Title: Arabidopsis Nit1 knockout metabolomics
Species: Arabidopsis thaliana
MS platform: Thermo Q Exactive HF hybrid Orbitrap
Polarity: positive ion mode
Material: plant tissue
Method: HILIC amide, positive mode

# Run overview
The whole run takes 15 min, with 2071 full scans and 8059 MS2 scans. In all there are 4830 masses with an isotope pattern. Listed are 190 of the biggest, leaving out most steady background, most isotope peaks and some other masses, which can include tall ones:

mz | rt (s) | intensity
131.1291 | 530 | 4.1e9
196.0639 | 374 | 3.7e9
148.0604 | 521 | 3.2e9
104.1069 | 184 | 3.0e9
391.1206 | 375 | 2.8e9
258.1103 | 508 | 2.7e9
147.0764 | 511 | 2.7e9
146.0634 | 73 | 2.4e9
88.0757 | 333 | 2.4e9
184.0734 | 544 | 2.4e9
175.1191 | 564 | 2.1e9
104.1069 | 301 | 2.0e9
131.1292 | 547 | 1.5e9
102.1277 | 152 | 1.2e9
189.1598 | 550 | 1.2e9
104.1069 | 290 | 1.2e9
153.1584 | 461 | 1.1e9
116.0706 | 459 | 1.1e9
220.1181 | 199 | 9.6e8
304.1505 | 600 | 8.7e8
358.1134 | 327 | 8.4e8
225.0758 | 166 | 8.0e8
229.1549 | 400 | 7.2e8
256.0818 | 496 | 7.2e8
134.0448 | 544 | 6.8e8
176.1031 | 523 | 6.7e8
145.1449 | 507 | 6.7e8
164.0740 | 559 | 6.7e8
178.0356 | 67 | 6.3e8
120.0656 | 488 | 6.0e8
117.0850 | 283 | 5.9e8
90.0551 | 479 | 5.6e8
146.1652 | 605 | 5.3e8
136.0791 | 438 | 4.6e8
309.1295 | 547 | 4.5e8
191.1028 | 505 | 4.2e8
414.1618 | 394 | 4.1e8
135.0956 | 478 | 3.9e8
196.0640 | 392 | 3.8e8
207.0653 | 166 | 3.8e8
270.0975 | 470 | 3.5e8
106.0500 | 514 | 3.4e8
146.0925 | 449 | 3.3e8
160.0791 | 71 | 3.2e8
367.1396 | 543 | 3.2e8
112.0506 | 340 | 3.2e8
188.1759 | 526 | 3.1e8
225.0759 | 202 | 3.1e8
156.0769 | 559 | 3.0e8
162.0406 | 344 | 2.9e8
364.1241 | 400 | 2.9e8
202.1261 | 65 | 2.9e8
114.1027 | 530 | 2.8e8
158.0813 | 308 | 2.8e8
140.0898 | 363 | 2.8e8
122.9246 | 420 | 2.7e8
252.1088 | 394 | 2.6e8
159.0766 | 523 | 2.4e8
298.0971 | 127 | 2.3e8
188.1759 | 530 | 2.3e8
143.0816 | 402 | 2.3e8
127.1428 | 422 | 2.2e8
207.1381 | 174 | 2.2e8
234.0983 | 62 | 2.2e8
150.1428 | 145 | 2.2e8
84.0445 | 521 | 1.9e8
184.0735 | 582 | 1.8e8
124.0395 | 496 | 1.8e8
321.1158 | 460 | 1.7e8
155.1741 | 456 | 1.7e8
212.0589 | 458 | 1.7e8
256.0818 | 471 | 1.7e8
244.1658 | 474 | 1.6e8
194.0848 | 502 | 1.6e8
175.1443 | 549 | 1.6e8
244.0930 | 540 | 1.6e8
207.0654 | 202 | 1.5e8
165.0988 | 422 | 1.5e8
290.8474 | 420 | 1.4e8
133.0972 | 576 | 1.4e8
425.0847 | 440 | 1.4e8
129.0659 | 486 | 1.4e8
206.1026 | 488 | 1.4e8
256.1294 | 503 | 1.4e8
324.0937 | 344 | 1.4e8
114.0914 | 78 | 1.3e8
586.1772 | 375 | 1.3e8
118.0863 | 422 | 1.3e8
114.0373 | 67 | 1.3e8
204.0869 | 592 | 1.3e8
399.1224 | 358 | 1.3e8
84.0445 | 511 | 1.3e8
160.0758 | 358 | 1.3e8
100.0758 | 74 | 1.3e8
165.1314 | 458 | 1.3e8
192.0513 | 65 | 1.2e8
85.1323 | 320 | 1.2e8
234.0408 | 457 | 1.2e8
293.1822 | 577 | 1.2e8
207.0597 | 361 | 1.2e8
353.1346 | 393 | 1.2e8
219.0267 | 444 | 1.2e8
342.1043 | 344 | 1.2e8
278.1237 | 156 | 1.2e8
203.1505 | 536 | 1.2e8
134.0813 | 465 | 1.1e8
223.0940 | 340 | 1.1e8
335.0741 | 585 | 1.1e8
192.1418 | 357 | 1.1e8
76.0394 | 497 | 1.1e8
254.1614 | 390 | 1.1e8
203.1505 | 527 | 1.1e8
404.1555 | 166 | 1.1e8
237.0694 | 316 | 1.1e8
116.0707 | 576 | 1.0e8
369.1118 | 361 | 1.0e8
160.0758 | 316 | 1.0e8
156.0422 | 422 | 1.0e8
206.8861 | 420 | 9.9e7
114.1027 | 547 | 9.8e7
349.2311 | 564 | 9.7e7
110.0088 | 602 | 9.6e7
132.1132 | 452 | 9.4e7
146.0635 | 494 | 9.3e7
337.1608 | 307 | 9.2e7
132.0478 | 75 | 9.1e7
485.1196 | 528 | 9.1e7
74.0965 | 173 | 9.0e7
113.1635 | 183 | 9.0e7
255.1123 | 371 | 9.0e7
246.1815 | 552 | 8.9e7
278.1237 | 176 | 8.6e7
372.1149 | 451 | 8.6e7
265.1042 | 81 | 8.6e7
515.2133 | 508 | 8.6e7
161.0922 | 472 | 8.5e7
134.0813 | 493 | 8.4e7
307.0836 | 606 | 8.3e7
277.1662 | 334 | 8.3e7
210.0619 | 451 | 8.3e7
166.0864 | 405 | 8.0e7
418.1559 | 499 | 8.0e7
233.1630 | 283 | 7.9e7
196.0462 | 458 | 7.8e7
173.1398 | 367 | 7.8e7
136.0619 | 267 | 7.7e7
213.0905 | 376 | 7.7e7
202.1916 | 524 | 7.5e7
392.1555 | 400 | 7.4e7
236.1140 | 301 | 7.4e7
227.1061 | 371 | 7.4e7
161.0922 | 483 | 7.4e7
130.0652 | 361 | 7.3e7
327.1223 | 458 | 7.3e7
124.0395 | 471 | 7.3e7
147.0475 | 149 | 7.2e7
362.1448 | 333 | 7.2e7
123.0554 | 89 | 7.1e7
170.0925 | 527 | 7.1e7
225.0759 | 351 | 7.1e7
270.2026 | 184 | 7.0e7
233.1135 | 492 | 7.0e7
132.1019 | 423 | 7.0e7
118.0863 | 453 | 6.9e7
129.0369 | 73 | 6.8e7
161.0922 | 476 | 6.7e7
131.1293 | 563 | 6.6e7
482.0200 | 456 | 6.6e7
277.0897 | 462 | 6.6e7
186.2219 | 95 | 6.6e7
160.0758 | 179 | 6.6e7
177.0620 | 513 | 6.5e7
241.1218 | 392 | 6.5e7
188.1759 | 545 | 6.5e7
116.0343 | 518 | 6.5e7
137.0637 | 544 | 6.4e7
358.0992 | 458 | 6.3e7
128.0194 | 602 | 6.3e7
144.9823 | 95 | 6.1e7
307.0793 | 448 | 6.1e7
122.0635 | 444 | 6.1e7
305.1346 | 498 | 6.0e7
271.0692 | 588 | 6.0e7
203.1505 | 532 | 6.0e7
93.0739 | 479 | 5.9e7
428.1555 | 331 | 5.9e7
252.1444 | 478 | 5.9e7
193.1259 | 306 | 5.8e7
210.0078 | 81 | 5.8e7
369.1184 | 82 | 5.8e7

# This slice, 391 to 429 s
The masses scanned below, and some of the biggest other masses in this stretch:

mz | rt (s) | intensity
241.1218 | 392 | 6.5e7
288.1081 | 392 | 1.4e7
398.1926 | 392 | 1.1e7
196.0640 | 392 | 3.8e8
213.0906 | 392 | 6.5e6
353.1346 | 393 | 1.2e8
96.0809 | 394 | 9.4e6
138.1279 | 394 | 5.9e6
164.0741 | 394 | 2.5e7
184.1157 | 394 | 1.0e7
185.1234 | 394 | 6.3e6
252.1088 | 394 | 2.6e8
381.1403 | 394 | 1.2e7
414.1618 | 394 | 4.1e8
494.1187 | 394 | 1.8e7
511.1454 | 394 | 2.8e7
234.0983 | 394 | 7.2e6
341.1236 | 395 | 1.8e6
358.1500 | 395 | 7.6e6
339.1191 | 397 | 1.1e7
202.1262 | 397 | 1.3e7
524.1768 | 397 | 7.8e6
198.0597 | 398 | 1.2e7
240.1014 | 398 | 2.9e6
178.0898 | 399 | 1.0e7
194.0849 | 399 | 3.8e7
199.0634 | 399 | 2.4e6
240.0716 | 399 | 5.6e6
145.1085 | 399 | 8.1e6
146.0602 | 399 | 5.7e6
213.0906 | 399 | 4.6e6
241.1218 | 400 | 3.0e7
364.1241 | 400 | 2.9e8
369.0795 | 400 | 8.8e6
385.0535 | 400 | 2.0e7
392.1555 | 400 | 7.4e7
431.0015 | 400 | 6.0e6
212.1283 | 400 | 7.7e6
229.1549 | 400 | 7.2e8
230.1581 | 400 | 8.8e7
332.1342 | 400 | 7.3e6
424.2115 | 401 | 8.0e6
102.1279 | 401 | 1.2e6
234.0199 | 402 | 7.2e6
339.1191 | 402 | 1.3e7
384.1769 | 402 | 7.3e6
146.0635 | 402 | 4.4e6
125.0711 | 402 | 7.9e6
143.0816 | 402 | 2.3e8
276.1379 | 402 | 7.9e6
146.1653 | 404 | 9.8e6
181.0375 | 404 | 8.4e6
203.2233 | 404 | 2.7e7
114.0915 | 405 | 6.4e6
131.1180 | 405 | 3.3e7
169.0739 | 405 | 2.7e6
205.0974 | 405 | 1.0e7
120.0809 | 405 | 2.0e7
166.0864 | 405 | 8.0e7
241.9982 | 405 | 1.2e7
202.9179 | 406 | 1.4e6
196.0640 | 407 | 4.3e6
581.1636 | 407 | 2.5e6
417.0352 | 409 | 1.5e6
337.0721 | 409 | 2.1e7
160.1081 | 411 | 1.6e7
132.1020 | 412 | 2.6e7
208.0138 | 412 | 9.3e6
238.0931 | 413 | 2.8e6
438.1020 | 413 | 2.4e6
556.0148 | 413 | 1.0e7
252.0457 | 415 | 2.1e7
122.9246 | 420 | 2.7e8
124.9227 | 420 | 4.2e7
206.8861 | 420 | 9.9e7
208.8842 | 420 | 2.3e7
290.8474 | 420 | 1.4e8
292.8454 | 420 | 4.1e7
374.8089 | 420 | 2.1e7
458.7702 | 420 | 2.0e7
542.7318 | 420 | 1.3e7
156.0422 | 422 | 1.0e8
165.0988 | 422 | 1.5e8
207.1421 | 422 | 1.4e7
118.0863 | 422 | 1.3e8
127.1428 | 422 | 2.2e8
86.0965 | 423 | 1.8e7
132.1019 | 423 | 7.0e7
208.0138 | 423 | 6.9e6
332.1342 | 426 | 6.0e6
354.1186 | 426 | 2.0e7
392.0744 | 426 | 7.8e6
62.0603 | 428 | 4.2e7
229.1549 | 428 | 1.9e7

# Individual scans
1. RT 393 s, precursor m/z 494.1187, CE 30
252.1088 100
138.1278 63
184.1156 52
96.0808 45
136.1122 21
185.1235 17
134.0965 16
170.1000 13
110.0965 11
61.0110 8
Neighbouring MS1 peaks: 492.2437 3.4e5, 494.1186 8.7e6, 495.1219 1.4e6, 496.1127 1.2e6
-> Likely (Methylsulfinyl)octyl glucosinolate, C[S+]([O-])CCCCCCCCC(=NOS(=O)(=O)O)SC1OC(CO)C(O)C(O)C1O (C16H31NO10S3, [M+H]+). Class: Organooxygen compounds.
Possible structures for C16H31NO10S3 [M+H]+ (probability): 0.81 (Methylsulfinyl)octyl glucosinolate, C[S+]([O-])CCCCCCCCC(=NOS(=O)(=O)O)SC1OC(CO)C(O)C(O)C1O | 0.19 other
Assigned peaks: 184.1156: C10H18NS+ | 170.1000: C9H16NS+ | 138.1278: C9H16N+ | 136.1122: C9H14N+ | 134.0965: C9H12N+ | 110.0965: C7H12N+ | 96.0808: C6H10N+ | 61.0110: C2H5S+

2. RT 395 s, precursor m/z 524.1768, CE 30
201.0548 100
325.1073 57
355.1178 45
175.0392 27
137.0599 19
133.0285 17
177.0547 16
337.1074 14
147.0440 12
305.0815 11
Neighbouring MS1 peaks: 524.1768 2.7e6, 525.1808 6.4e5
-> [M+NH4]+ of C24H26O12; best candidate, uncertain: Feruloylmalate(4-O-8)Coniferyl alcohol-2, COc1cc(C(O)C(CO)Oc2ccc(C=CC(=O)OC(CC(=O)O)C(=O)O)cc2OC)ccc1O.
Possible structures for C24H26O12 [M+NH4]+ (probability): 0.61 Feruloylmalate(4-O-8)Coniferyl alcohol-2, COc1cc(C(O)C(CO)Oc2ccc(C=CC(=O)OC(CC(=O)O)C(=O)O)cc2OC)ccc1O | 0.39 other
Assigned peaks: 355.1178: C20H19O6+ | 325.1073: C19H17O5+ | 201.0548: C12H9O3+ | 177.0547: C10H9O3+ | 175.0392: C10H7O3+ | 147.0440: C9H7O2+ | 137.0599: C8H9O2+ | 133.0285: C8H5O2+

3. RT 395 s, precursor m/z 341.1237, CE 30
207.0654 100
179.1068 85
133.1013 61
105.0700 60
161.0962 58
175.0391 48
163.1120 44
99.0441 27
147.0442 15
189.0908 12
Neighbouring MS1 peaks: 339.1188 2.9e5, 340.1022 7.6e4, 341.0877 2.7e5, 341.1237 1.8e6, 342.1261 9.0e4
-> Best ion formula, uncertain: C16H21O8+.
Assigned peaks: 207.0654: C11H11O4+ | 189.0908: C12H13O2+ | 179.1068: C11H15O2+ | 175.0391: C10H7O3+ | 163.1120: C11H15O+ | 161.0962: C11H13O+ | 147.0442: C9H7O2+ | 133.1013: C10H13+ | 105.0700: C8H9+ | 99.0441: C5H7O2+

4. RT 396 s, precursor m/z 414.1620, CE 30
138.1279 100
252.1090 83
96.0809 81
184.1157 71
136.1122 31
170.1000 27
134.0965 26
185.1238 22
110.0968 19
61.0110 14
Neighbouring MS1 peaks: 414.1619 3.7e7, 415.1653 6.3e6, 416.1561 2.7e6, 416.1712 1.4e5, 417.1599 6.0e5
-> C16H32NO7S2+; most likely C16H31NO7S2 as [M+H]+. No structure assigned. Class: Organooxygen compounds.
Possible structures for C16H31NO7S2 [M+H]+ (probability): 0.15 CS(=O)CCCCCCCCC(=NO)SC1OC(CO)C(O)C(O)C1O | 0.85 other
Assigned peaks: 252.1090: C10H22NO2S2+ | 184.1157: C10H18NS+ | 170.1000: C9H16NS+ | 138.1279: C9H16N+ | 136.1122: C9H14N+ | 134.0965: C9H12N+ | 110.0968: C7H12N+ | 96.0809: C6H10N+ | 61.0110: C2H5S+

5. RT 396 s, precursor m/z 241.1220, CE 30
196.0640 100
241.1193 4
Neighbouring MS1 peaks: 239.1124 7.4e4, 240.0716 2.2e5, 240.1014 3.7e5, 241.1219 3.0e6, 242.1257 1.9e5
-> The ion is C8H21N2O4S+. A better scan would help confirm this.
Assigned peaks: 241.1193: C8H21N2O4S+ precursor | 196.0640: C6H14NO4S+ (loss of C2H7N)

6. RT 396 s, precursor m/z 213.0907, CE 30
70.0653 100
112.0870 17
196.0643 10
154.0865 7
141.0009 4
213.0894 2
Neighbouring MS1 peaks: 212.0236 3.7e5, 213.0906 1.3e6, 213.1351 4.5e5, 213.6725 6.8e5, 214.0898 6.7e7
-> Best ion formula, uncertain: C6H17N2O4S+. A better scan would help confirm this.
Possible structures (probability): 0.26 MES, O=S(=O)(O)CCN1CCOCC1 as [M+NH4]+ | 0.03 NCCC(O)CNCCS(=O)(=O)O as [M+H]+ (in silico) | 0.03 NCCCNCC(O)CS(=O)(=O)O as [M+H]+ (in silico) | 0.68 other
Assigned peaks: 213.0894: C6H17N2O4S+ precursor | 196.0643: C6H14NO4S+ (loss of NH3) | 70.0653: C4H8N+

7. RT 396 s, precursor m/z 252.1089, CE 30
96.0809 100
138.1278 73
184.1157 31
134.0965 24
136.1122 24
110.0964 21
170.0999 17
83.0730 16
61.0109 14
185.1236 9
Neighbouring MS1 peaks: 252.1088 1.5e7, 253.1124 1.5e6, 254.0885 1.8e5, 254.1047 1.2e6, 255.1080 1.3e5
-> Comes out with scan 4, which has this ion among its fragments, so it may be a piece formed before the scan. Without that clue: Best ion formula, uncertain: C10H22NO2S2+. This ion alone may not settle the call.
Assigned peaks: 184.1157: C10H18NS+ | 170.0999: C9H16NS+ | 138.1278: C9H16N+ | 136.1122: C9H14N+ | 134.0965: C9H12N+ | 110.0964: C7H12N+ | 96.0809: C6H10N+ | 61.0109: C2H5S+

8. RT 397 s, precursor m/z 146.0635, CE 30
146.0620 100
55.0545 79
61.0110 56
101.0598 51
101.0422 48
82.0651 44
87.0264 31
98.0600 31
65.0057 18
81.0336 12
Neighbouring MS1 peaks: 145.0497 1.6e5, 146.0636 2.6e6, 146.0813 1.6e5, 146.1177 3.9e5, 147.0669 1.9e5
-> Losses from the precursor: CH3NO to 101.0422, CH4S to 98.0600. Small ions: 98.0600 C5H8NO+, 82.0651 C5H8N+, 55.0545 C4H7+.

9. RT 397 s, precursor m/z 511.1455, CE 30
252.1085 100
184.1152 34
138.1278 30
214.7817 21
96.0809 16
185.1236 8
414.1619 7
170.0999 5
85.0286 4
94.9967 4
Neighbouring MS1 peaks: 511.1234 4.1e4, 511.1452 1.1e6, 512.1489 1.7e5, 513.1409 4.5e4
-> Comes out with scan 1, and the two masses fit one molecule, C16H31NO10S3, as [M+H]+ there and [M+NH4]+ here. [M+NH4]+ of C16H31NO10S3; best candidate, uncertain: (Methylsulfinyl)octyl glucosinolate, C[S+]([O-])CCCCCCCCC(=NOS(=O)(=O)O)SC1OC(CO)C(O)C(O)C1O. Class: Organooxygen compounds.
Possible structures for C16H31NO10S3 [M+NH4]+ (probability): 0.64 (Methylsulfinyl)octyl glucosinolate, C[S+]([O-])CCCCCCCCC(=NOS(=O)(=O)O)SC1OC(CO)C(O)C(O)C1O | 0.36 other
Assigned peaks: 414.1619: C16H32NO7S2+ (loss of H3NO3S) | 184.1152: C10H18NS+ | 170.0999: C9H16NS+ | 138.1278: C9H16N+ | 96.0809: C6H10N+ | 85.0286: C4H5O2+

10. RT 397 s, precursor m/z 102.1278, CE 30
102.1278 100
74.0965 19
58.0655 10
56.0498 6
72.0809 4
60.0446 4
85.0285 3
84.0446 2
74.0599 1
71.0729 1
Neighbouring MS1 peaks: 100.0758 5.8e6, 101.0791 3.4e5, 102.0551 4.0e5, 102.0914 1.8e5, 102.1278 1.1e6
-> C6H16N+; most likely C6H15N as [M+H]+. No structure assigned. Class: Organonitrogen compounds.
Possible structures for C6H15N [M+H]+ (probability): 0.42 Triethylamine, CCN(CC)CC | 0.58 other
Assigned peaks: 102.1278: C6H16N+ precursor | 74.0965: C4H12N+ (loss of C2H4) | 72.0809: C4H10N+ (loss of C2H6) | 58.0655: C3H8N+ (loss of C3H8)

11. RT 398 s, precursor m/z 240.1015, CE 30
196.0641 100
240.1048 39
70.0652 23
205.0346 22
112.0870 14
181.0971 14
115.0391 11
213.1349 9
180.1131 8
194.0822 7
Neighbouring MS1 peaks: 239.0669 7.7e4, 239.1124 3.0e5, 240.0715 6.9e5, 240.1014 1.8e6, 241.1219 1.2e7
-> Candidate ion formulas, none certain: C7H18N3O4S+, score 0.21. Small ions: 112.0870 C5H10N3+, 70.0652 C4H8N+.

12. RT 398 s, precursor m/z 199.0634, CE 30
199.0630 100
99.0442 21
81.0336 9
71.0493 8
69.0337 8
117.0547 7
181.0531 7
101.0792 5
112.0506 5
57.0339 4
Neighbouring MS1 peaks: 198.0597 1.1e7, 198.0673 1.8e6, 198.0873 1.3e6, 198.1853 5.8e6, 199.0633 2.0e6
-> Best ion formula, uncertain: C6H15O5S+.
Possible structures for C6H14O5S [M+H]+ (probability): 0.19 5-methylsulfanyloxypentane-1,2,3,4-tetrol, CSOCC(O)C(O)C(O)CO | 0.11 CS(=O)CC(O)C(O)C(O)CO (in silico) | 0.70 other
Assigned peaks: 199.0630: C6H15O5S+ precursor | 181.0531: C6H13O4S+ (loss of H2O) | 117.0547: C5H9O3+ | 99.0442: C5H7O2+ | 81.0336: C5H5O+ | 71.0493: C4H7O+ | 69.0337: C4H5O+ | 57.0339: C3H5O+

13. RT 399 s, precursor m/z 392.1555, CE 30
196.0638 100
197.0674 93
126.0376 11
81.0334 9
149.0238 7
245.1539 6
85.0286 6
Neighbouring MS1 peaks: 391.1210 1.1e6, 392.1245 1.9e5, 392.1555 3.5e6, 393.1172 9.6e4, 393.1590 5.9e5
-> Small ions: 85.0286 C4H5O2+, 81.0334 C5H5O+.

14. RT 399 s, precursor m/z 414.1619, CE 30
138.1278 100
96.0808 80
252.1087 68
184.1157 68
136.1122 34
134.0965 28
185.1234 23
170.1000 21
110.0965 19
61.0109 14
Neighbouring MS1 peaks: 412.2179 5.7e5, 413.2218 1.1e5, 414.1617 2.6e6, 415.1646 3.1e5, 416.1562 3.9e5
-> C16H32NO7S2+; most likely C16H31NO7S2 as [M+H]+. No structure assigned. Class: Organooxygen compounds.
Possible structures for C16H31NO7S2 [M+H]+ (probability): 0.15 CS(=O)CCCCCCCCC(=NO)SC1OC(CO)C(O)C(O)C1O | 0.85 other
Assigned peaks: 252.1087: C10H22NO2S2+ | 184.1157: C10H18NS+ | 170.1000: C9H16NS+ | 138.1278: C9H16N+ | 136.1122: C9H14N+ | 134.0965: C9H12N+ | 110.0965: C7H12N+ | 96.0808: C6H10N+ | 61.0109: C2H5S+

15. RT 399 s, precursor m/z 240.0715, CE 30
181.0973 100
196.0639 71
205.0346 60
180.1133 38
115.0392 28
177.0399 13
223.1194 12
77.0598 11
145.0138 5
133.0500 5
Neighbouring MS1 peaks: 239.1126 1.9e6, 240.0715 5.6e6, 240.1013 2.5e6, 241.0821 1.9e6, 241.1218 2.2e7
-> C7H14NO8+; most likely C7H10O8 as [M+NH4]+. No structure assigned.

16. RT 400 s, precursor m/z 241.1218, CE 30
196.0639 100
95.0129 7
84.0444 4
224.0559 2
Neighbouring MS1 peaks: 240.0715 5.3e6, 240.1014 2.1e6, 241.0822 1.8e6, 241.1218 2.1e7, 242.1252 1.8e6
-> The ion is C8H21N2O4S+. A better scan would help confirm this.
Assigned peaks: 196.0639: C6H14NO4S+ (loss of C2H7N) | 95.0129: C5H3O2+

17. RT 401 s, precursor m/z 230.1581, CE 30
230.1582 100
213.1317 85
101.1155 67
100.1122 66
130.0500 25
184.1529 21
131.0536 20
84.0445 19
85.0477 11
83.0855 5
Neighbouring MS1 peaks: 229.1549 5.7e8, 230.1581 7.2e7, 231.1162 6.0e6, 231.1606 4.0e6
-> The ion is C11H21N2O3+. The selected precursor is its M+1 isotope peak.

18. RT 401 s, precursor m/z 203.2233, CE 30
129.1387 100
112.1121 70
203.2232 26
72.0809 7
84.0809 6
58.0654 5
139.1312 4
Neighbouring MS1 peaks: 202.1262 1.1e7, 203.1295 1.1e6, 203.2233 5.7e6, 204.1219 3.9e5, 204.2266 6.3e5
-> C10H27N4+; most likely C10H26N4 as [M+H]+. No structure assigned.
Assigned peaks: 203.2232: C10H27N4+ precursor | 129.1387: C7H17N2+ (loss of C3H10N2) | 84.0809: C5H10N+ | 72.0809: C4H10N+ | 58.0654: C3H8N+

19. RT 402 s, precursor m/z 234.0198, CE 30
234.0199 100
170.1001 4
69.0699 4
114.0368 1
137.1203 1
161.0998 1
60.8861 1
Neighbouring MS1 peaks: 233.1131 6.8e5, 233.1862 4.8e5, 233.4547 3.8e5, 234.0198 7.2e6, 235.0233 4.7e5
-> The ion is C6H13KNO4S+. This ion alone may not settle the call.

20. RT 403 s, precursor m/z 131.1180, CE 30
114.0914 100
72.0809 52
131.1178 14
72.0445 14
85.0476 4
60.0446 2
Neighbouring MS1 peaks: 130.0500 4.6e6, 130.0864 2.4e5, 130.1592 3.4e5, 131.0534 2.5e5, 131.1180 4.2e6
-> N-acetylputrescine, CC(=O)NCCCCN; C6H14N2O, [M+H]+. No standard was run. Class: Carboximidic acids and derivatives.
Possible structures for C6H14N2O [M+H]+ (probability): 1.00 N-acetylputrescine, CC(=O)NCCCCN | 0.00 other
Assigned peaks: 131.1178: C6H15N2O+ precursor | 114.0914: C6H12NO+ (loss of NH3) | 72.0809: C4H10N+ (piece *CCCCN) | 72.0445: C3H6NO+ (loss of C3H9N)

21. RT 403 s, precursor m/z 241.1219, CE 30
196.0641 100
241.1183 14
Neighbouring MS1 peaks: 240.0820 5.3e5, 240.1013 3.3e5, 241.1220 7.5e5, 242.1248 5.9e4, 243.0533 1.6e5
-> The ion is C8H21N2O4S+. A better scan would help confirm this.
Assigned peaks: 196.0641: C6H14NO4S+ (loss of C2H7N)

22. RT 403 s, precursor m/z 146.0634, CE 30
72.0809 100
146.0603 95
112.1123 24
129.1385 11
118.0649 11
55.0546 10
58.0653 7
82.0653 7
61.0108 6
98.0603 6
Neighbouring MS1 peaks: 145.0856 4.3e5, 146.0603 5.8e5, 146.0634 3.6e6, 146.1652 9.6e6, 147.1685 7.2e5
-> Candidate ion formulas, none certain: C6H12NOS+, score 0.78. If C6H12NOS+: peaks explained: 98.0603 C5H8NO+, 82.0653 C5H8N+, 72.0809 C4H10N+, 61.0108 C2H5S+, 58.0653 C3H8N+, 55.0546 C4H7+. The spectrum may be mixed.

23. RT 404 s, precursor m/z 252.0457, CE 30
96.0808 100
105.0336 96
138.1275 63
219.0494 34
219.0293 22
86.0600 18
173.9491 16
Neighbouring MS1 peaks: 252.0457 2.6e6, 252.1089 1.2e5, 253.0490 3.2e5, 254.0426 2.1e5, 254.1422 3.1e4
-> No annotation.

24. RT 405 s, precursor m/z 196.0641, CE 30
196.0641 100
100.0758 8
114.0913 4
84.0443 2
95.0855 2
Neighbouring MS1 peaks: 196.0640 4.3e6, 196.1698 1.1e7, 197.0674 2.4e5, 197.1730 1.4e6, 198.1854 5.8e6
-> [M+H]+ of C6H13NO4S; probably MES, O=S(=O)(O)CCN1CCOCC1 or a near isomer. Class: Oxazinanes. The spectrum may be mixed.
Possible structures for C6H13NO4S [M+H]+ (probability): 0.47 MES, O=S(=O)(O)CCN1CCOCC1 | 0.53 other
Assigned peaks: 196.0641: C6H14NO4S+ precursor | 114.0913: C6H12NO+ (loss of H2O3S) | 100.0758: C5H10NO+ (loss of CH4O3S) | 84.0443: C4H6NO+

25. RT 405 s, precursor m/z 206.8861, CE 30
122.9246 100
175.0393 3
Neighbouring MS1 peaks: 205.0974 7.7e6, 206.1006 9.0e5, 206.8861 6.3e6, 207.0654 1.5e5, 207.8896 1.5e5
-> Likely inorganic or metal-containing ion.

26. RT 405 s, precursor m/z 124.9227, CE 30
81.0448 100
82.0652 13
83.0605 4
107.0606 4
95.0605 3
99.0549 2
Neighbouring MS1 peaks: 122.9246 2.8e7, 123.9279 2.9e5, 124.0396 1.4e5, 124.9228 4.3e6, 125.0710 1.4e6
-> Not annotated.

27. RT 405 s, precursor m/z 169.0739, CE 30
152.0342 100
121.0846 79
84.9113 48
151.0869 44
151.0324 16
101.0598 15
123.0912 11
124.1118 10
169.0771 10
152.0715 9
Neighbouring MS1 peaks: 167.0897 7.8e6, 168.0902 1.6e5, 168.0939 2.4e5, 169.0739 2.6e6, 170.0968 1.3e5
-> Comes out with scan 20, and together they fit one molecule, C6H14N2O, as [M+H]+ there and [M+K]+ here. The ion is then C6H14KN2O+.

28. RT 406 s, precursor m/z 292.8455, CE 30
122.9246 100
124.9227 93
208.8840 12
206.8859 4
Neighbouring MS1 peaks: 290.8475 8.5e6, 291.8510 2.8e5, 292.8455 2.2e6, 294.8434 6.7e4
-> Likely inorganic or metal-containing ion.

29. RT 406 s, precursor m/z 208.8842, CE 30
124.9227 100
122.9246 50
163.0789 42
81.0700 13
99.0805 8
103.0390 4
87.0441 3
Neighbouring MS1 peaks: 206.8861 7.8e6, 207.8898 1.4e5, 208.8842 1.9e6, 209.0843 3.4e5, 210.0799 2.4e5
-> Likely inorganic or metal-containing ion.

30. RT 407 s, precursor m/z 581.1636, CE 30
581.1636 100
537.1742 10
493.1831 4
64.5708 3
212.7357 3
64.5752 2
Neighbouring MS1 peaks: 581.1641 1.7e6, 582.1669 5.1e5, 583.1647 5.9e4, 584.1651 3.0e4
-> C25H34KO13+; most likely C25H34O13 as [M+K]+. No structure assigned. This ion alone may not settle the call.
Assigned peaks: 581.1636: C25H34KO13+ precursor | 537.1742: C24H34KO11+ (loss of CO2) | 493.1831: C23H34KO9+ (loss of C2O4)

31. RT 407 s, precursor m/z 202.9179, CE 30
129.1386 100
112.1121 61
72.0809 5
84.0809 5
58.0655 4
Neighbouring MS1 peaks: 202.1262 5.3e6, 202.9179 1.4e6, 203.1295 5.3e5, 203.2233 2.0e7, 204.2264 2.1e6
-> No confident match or formula. The spectrum may be mixed.

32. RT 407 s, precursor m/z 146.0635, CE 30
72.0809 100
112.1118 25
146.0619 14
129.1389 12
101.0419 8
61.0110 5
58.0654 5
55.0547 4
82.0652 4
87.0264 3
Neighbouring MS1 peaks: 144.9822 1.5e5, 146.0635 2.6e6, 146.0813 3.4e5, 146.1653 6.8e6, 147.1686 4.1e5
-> C6H12NOS+; most likely C6H11NOS as [M+H]+. No structure assigned. The spectrum may be mixed.
Possible structures for C6H11NOS [M+H]+ (probability): 0.07 2-propan-2-yl-1,3-thiazolidin-4-one, CC(C)C1NC(=O)CS1 | 0.05 6,6-dimethylthiomorpholin-3-one, CC1(C)CNC(=O)CS1 | 0.04 2-propyl-1,3-thiazolidin-4-one, CCCC1NC(=O)CS1 | 0.84 other
Assigned peaks: 146.0619: C6H12NOS+ precursor | 101.0419: C5H9S+ (loss of CH3NO) | 72.0809: C4H10N+ (loss of C2H2OS) | 61.0110: C2H5S+ (loss of C4H7NO) | 58.0654: C3H8N+ (loss of C3H4OS) | 55.0547: C4H7+ (loss of C2H5NOS)

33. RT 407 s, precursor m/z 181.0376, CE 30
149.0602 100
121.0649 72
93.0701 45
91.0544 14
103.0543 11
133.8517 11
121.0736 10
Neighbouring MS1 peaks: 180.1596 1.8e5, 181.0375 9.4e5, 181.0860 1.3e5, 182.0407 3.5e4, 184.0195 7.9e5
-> The ion is C6H10KN2O2+. This ion alone may not settle the call. Some main peaks are unassigned, so the spectrum may be mixed.

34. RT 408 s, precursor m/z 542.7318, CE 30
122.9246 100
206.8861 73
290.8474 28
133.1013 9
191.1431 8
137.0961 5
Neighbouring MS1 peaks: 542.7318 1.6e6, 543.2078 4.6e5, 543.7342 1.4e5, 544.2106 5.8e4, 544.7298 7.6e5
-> Small ions: 137.0961 C9H13O+, 133.1013 C10H13+.

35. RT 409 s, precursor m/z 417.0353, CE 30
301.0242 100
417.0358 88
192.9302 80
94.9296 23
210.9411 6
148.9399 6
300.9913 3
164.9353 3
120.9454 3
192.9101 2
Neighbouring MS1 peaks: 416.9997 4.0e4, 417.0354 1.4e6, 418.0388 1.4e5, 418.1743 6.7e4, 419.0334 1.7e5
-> Likely inorganic or metal-containing ion.

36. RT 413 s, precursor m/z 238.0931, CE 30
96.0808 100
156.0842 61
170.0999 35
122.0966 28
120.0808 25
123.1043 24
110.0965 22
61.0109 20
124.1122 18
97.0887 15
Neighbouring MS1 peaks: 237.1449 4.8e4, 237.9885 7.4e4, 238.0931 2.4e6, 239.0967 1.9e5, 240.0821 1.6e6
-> Candidate ion formulas, none certain: C9H20NO2S2+, score 0.89. Top candidate: [M+H]+ of C9H19NO2S2. If C9H20NO2S2+: peaks explained: 170.0999 C9H16NS+, 156.0842 C8H14NS+, 124.1122 C8H14N+, 122.0966 C8H12N+, 120.0808 C8H10N+, 110.0965 C7H12N+, 96.0808 C6H10N+, 61.0109 C2H5S+.

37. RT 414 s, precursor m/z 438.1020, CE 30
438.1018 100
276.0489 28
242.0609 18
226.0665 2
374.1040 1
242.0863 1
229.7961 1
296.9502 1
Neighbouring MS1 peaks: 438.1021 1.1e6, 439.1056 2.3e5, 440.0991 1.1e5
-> C15H29KNO7S2+; most likely C15H29NO7S2 as [M+K]+. No structure assigned. This ion alone may not settle the call.
Assigned peaks: 438.1018: C15H29KNO7S2+ precursor | 276.0489: C9H19KNO2S2+ | 242.0609: C9H17KNO2S+ | 226.0665: C9H17KNOS+

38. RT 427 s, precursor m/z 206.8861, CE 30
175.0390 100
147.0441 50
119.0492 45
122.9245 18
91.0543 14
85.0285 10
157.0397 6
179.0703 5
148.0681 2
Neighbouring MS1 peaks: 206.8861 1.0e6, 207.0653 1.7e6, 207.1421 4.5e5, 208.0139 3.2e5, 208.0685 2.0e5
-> Likely inorganic or metal-containing ion. A better scan would help confirm this. The spectrum may be mixed.

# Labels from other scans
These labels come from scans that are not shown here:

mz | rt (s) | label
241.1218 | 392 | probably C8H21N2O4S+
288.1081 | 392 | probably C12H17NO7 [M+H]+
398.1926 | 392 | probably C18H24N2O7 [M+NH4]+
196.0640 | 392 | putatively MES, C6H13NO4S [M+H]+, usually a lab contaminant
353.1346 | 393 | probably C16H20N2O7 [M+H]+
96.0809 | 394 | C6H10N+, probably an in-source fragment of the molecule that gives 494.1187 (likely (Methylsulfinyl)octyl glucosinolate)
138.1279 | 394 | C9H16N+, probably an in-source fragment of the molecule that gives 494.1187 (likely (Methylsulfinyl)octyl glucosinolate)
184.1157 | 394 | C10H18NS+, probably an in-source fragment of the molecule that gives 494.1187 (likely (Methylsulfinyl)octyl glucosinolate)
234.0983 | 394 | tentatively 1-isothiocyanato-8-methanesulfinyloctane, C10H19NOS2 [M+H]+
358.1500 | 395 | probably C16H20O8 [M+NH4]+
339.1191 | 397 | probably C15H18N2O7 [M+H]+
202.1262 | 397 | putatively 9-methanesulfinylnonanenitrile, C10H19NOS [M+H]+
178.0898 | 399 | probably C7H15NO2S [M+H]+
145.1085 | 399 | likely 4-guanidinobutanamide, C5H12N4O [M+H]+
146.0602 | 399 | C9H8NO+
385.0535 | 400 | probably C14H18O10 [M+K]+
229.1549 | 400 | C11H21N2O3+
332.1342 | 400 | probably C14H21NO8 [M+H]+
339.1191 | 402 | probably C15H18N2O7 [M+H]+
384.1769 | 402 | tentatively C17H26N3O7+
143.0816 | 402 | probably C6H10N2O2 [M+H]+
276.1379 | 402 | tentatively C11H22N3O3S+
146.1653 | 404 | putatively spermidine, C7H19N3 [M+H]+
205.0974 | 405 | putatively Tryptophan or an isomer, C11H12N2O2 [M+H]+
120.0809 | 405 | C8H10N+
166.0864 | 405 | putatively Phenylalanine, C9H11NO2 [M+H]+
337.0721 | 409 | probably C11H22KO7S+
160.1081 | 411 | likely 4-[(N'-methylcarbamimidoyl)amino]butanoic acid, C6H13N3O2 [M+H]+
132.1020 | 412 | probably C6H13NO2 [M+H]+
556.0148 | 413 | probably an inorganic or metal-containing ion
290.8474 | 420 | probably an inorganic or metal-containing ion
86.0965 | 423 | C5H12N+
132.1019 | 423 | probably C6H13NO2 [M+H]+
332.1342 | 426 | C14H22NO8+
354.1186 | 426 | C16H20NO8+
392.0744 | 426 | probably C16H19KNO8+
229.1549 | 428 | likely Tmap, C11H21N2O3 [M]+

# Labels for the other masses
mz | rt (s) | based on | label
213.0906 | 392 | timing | probably [M+NH4]+ of the molecule that gives 196.0640 (putatively MES), usually a lab contaminant
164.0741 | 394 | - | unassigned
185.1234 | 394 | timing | probably an in-source fragment of the molecule that gives 494.1187 (likely (Methylsulfinyl)octyl glucosinolate)
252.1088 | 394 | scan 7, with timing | C10H22NO2S2+, probably an in-source fragment of the molecule that gives 414.1618 (C16H31NO7S2)
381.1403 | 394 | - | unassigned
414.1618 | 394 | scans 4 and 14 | probably C16H31NO7S2 [M+H]+
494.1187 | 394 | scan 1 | likely (Methylsulfinyl)octyl glucosinolate, C16H31NO10S3 [M+H]+
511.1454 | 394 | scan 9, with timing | probably [M+NH4]+ of the molecule that gives 494.1187 (likely (Methylsulfinyl)octyl glucosinolate)
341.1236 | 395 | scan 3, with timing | probably [M+H]+ of the molecule that gives 358.1500 (C16H20O8)
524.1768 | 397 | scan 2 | tentatively Feruloylmalate(4-O-8)Coniferyl alcohol-2, C24H26O12 [M+NH4]+
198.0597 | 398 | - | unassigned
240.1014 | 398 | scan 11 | unassigned
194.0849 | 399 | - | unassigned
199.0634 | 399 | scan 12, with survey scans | probably an isotope peak of 198.0597, and not the ion that its scan alone suggests
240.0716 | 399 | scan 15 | probably C7H10O8 [M+NH4]+
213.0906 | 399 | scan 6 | tentatively C6H17N2O4S+
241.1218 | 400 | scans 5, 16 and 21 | probably C8H21N2O4S+
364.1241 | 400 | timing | probably [M+NH4]+ of the molecule that gives 385.0535 (C14H18O10)
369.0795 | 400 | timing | probably [M+Na]+ of the molecule that gives 385.0535 (C14H18O10)
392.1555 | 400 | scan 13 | unassigned
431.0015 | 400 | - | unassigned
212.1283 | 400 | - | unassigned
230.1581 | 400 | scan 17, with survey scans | probably an isotope peak of 229.1549
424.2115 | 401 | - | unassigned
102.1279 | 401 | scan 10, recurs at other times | probably C6H15N [M+H]+ (perhaps background, or a peak's tail)
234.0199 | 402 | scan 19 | probably C6H13KNO4S+
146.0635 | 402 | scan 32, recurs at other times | probably C6H11NOS [M+H]+ (the spectrum may be mixed) (perhaps background, or a peak's tail)
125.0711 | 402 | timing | probably [M+H-H2O]+ of the molecule that gives 143.0816 (C6H10N2O2)
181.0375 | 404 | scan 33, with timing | probably [M+K]+ of the molecule that gives 143.0816 (C6H10N2O2)
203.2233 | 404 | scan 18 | probably C10H26N4 [M+H]+
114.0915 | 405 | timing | probably [M+H-NH3]+ of the molecule that gives 131.1180 (N-acetylputrescine)
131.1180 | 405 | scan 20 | N-acetylputrescine, C6H14N2O [M+H]+
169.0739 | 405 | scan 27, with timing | probably [M+K]+ of the molecule that gives 131.1180 (N-acetylputrescine)
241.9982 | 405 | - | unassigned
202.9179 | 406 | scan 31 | unassigned
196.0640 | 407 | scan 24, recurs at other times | likely MES or an isomer, C6H13NO4S [M+H]+ (the spectrum may be mixed), usually a lab contaminant (perhaps background, or a peak's tail)
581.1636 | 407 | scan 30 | probably C25H34O13 [M+K]+
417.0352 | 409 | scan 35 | probably an inorganic or metal-containing ion
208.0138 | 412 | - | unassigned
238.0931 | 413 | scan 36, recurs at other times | unassigned (perhaps background, or a peak's tail)
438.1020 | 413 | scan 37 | probably C15H29NO7S2 [M+K]+
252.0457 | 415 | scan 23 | unassigned
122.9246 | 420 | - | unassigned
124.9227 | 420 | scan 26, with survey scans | probably an isotope peak of 122.9246
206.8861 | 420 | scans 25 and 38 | probably an inorganic or metal-containing ion
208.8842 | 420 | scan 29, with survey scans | probably an isotope peak of 206.8861
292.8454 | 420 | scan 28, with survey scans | probably an isotope peak of 290.8474
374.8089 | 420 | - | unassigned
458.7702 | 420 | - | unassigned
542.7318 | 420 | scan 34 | unassigned
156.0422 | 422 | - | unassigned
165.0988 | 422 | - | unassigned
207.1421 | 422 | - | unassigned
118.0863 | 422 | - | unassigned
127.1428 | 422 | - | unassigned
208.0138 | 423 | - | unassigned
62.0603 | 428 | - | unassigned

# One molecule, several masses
- At 392 s, 2 masses probably come from one molecule, putatively MES (C6H13NO4S), usually a lab contaminant: 196.0640 [M+H]+ and 213.0906 [M+NH4]+.
- At 394 s, 6 masses probably come from one molecule, likely (Methylsulfinyl)octyl glucosinolate (C16H31NO10S3): 494.1187 [M+H]+, 511.1454 [M+NH4]+, 96.0809 fragment, 138.1279 fragment, 184.1157 fragment and 185.1234 fragment.
- At 394 s, 2 masses probably come from one molecule, C16H31NO7S2: 414.1618 [M+H]+ and 252.1088 fragment.
- At 395 s, 2 masses probably come from one molecule, C16H20O8: 358.1500 [M+NH4]+ and 341.1236 [M+H]+.
- At 400 s, 3 masses probably come from one molecule, C14H18O10: 385.0535 [M+K]+, 369.0795 [M+Na]+ and 364.1241 [M+NH4]+.
- At 402 s, 3 masses probably come from one molecule, C6H10N2O2: 143.0816 [M+H]+, 181.0375 [M+K]+ and 125.0711 [M+H-H2O]+.
- At 405 s, 3 masses probably come from one molecule, N-acetylputrescine (C6H14N2O): 131.1180 [M+H]+, 169.0739 [M+K]+ and 114.0915 [M+H-NH3]+.